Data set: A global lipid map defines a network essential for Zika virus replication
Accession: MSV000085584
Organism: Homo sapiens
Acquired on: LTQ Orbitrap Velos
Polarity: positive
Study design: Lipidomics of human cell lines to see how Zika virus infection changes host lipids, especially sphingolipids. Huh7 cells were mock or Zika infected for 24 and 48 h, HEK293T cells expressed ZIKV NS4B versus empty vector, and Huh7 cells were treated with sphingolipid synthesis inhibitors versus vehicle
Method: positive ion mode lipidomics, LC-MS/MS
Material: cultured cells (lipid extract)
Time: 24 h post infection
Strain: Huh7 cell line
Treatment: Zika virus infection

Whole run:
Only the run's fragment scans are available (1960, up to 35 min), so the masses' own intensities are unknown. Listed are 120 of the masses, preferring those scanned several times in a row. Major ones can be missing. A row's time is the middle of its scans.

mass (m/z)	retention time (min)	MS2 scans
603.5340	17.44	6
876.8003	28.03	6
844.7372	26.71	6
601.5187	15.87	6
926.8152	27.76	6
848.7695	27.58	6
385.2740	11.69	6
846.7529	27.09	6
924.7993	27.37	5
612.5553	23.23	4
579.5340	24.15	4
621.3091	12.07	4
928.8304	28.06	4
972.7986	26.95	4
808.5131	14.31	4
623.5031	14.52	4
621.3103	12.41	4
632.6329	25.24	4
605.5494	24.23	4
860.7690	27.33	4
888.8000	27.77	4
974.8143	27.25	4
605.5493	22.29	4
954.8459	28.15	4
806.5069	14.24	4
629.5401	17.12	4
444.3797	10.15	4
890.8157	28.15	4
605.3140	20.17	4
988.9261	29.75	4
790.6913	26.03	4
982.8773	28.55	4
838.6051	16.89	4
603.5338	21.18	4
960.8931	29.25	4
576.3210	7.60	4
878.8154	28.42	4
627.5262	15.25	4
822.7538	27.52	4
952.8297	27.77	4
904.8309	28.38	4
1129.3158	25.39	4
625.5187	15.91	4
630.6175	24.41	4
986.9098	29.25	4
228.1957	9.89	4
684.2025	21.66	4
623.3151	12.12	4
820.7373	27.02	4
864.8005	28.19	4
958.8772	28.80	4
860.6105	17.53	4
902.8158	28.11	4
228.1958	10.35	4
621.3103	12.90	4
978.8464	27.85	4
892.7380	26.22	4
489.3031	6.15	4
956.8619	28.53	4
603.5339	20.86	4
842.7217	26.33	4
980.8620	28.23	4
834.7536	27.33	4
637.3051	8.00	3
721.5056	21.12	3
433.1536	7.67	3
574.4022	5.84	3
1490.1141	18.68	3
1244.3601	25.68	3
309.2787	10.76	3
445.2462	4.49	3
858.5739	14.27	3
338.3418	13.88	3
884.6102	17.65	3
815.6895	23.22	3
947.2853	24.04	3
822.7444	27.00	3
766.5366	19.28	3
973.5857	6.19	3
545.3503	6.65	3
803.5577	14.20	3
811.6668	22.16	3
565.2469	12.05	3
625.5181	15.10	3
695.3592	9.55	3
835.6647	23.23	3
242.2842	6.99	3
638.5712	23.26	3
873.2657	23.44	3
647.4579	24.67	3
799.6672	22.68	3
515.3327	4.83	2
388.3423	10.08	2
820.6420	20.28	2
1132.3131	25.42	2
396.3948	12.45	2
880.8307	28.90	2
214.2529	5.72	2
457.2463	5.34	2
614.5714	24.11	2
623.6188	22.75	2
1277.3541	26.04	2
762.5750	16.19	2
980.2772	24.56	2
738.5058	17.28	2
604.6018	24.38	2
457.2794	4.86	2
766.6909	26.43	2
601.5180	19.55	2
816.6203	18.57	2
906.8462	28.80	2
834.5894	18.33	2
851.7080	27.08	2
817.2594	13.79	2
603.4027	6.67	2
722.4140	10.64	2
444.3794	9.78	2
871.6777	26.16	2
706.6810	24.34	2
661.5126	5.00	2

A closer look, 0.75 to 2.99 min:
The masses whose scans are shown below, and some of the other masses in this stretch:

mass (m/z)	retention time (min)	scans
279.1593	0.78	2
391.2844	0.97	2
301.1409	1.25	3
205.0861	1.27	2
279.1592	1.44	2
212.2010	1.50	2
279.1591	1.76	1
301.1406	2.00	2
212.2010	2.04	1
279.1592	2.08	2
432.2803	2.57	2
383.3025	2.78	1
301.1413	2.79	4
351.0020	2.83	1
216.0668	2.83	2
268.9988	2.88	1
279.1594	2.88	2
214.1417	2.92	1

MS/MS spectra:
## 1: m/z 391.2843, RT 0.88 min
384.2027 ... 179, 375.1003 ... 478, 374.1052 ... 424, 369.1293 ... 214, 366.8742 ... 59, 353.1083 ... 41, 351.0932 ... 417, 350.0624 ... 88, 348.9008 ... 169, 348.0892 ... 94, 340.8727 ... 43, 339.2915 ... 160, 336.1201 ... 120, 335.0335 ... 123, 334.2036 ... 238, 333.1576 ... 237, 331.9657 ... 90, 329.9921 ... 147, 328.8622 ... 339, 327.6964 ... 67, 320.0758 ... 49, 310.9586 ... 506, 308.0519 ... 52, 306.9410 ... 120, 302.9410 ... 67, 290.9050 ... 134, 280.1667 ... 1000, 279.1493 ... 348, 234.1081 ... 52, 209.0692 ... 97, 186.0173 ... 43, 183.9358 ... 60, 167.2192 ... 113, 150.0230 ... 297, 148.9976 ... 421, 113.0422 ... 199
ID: Ion formula probably C24H39O4+. Much of the strong signal is not assigned to this ion.

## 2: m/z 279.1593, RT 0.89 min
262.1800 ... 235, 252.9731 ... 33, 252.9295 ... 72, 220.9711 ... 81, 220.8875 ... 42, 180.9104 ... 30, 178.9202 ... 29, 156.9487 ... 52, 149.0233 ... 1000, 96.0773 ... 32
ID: Ion C16H23O4+, likely [M+H]+ of C16H22O4; structure open. A better scan would help confirm this.
Peak assignments: m/z 149.0233 C8H5O3+ loss of C8H18O

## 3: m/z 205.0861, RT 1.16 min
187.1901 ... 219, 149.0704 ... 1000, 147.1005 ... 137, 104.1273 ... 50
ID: Reads as inorganic or metal-containing ion. A better scan would help confirm this.

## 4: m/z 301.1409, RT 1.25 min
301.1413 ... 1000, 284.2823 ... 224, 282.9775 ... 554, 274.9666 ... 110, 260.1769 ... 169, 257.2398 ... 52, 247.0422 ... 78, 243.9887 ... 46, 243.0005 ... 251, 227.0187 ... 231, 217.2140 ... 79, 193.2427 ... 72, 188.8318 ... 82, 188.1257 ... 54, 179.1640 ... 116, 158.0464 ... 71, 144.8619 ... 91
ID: The ion is C16H22NaO4+. This ion alone may not settle the call. Much of the strong signal is not assigned to this ion.

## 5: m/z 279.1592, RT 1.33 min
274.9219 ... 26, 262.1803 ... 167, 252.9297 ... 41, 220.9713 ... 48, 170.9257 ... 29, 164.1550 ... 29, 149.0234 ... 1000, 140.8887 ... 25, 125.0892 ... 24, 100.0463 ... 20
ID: Ion C16H23O4+, likely [M+H]+ of C16H22O4; structure open. Class: Benzene and substituted derivatives. A better scan would help confirm this.
Peak assignments: m/z 149.0234 C8H5O3+ loss of C8H18O

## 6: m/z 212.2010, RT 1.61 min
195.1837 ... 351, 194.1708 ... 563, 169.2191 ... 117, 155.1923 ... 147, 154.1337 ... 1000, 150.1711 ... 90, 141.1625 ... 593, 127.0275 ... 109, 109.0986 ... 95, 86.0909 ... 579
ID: Ion formula probably C13H26NO+. Much of the strong signal is not assigned to this ion.

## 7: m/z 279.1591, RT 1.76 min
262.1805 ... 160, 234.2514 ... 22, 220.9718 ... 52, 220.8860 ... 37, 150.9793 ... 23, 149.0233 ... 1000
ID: Ion C16H23O4+, likely [M+H]+ of C16H22O4; structure open.
Peak assignments: m/z 149.0233 C8H5O3+ loss of C8H18O

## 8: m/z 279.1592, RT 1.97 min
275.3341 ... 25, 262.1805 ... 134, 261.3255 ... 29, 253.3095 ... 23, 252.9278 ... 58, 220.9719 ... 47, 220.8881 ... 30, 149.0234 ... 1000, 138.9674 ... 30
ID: Ion C16H23O4+, likely [M+H]+ of C16H22O4; structure open. Class: Benzene and substituted derivatives. A better scan would help confirm this.
Peak assignments: m/z 149.0234 C8H5O3+ loss of C8H18O

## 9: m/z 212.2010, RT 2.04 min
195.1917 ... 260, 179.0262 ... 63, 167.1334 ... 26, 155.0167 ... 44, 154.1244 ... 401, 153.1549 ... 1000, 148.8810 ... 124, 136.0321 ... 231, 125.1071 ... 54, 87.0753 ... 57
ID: Ion formula probably C13H26NO+. A better scan would help confirm this. Much of the strong signal is not assigned to this ion.

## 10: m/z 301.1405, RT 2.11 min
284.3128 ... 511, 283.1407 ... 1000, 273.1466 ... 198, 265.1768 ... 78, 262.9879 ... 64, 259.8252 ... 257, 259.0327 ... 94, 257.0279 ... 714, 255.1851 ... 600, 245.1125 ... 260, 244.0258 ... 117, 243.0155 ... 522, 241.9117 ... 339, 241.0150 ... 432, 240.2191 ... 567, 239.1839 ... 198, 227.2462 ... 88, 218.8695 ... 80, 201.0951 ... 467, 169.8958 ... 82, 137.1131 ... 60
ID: Ion formula probably C16H22NaO4+. This ion alone may not settle the call. Much of the strong signal is not assigned to this ion.

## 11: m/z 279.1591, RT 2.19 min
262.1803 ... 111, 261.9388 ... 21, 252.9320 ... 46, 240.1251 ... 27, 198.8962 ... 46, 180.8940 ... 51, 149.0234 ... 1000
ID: Ion C16H23O4+, likely [M+H]+ of C16H22O4; structure open. A better scan would help confirm this.
Peak assignments: m/z 149.0234 C8H5O3+ loss of C8H18O

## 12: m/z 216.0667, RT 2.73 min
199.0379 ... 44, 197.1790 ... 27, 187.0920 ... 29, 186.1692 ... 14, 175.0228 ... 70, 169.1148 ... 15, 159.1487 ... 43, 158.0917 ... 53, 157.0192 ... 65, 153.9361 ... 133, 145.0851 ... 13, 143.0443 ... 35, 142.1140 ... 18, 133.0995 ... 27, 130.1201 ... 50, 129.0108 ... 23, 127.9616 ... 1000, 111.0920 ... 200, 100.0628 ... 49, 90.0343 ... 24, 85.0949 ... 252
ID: Fragments with one fitting formula: 111.0920 C6H11N2+. No confident formula. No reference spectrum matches.

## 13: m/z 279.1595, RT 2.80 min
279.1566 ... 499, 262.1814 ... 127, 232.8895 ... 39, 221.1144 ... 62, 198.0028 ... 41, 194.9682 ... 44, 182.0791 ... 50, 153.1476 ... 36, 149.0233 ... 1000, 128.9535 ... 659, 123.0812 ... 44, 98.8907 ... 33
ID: Ion C16H23O4+, likely [M+H]+ of C16H22O4; structure open. A better scan would help confirm this.
Peak assignments: m/z 279.1566 C16H23O4+ precursor; m/z 149.0233 C8H5O3+ loss of C8H18O; m/z 123.0812 C8H11O+ loss of C8H12O3
Ranked candidates for C16H22O4 [M+H]+: 29% Dibutyl phthalate, CCCCOC(=O)c1ccccc1C(=O)OCCCC; 9% Diisobutyl phthalate, CC(C)COC(=O)c1ccccc1C(=O)OCC(C)C; 6% MEHP, CCCCC(CC)COC(=O)c1ccccc1C(=O)O; 4% Octyl hydrogen phthalate, CCCCCCCCOC(=O)c1ccccc1C(=O)O; 52% none of these

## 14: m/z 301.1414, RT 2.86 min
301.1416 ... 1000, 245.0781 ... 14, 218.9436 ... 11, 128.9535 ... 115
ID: Ion formula probably C16H22NaO4+. This ion alone may not settle the call.

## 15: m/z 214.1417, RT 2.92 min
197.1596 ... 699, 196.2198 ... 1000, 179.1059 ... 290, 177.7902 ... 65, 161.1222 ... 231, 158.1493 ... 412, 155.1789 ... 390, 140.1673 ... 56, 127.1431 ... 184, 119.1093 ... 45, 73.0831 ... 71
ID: Losses from the precursor: H2O + NH3 to 179.1059. No confident formula. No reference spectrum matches.

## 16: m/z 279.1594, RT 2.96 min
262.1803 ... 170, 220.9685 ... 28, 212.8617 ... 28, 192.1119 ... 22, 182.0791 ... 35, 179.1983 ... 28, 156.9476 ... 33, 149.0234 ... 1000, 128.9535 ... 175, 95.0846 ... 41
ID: Ion C16H23O4+, likely [M+H]+ of C16H22O4; structure open. A better scan would help confirm this.
Peak assignments: m/z 149.0234 C8H5O3+ loss of C8H18O; m/z 95.0846 C7H11+ loss of C9H12O4
Ranked candidates for C16H22O4 [M+H]+: 29% Dibutyl phthalate, CCCCOC(=O)c1ccccc1C(=O)OCCCC; 9% Diisobutyl phthalate, CC(C)COC(=O)c1ccccc1C(=O)OCC(C)C; 6% MEHP, CCCCC(CC)COC(=O)c1ccccc1C(=O)O; 4% Octyl hydrogen phthalate, CCCCCCCCOC(=O)c1ccccc1C(=O)O; 52% none of these

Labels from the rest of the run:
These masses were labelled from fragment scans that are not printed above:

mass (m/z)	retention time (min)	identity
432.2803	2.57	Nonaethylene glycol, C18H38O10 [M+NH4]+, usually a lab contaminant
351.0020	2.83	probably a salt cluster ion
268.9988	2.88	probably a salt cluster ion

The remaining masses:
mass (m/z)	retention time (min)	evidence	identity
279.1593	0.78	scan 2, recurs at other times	probably C16H22O4 [M+H]+ (perhaps background, or a peak's tail)
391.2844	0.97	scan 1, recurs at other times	tentatively C24H39O4+ (the spectrum may be mixed) (perhaps background, or a peak's tail)
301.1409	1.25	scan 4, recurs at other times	probably C16H22NaO4+ (the spectrum may be mixed) (perhaps background, or a peak's tail)
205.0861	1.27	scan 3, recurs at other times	probably an inorganic or metal-containing ion (perhaps background, or a peak's tail)
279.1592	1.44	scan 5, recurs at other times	probably C16H22O4 [M+H]+ (perhaps background, or a peak's tail)
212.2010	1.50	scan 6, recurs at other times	tentatively C13H26NO+ (the spectrum may be mixed) (perhaps background, or a peak's tail)
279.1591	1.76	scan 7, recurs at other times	probably C16H22O4 [M+H]+ (perhaps background, or a peak's tail)
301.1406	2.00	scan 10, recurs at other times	tentatively C16H22NaO4+ (the spectrum may be mixed) (perhaps background, or a peak's tail)
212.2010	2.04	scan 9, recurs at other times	tentatively C13H26NO+ (the spectrum may be mixed) (perhaps background, or a peak's tail)
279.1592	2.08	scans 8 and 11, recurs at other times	probably C16H22O4 [M+H]+ (perhaps background, or a peak's tail)
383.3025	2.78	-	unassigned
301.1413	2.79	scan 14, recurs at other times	tentatively C16H22NaO4+ (perhaps background, or a peak's tail)
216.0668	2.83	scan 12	unassigned
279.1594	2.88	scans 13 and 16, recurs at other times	probably C16H22O4 [M+H]+ (perhaps background, or a peak's tail)
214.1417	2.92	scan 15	unassigned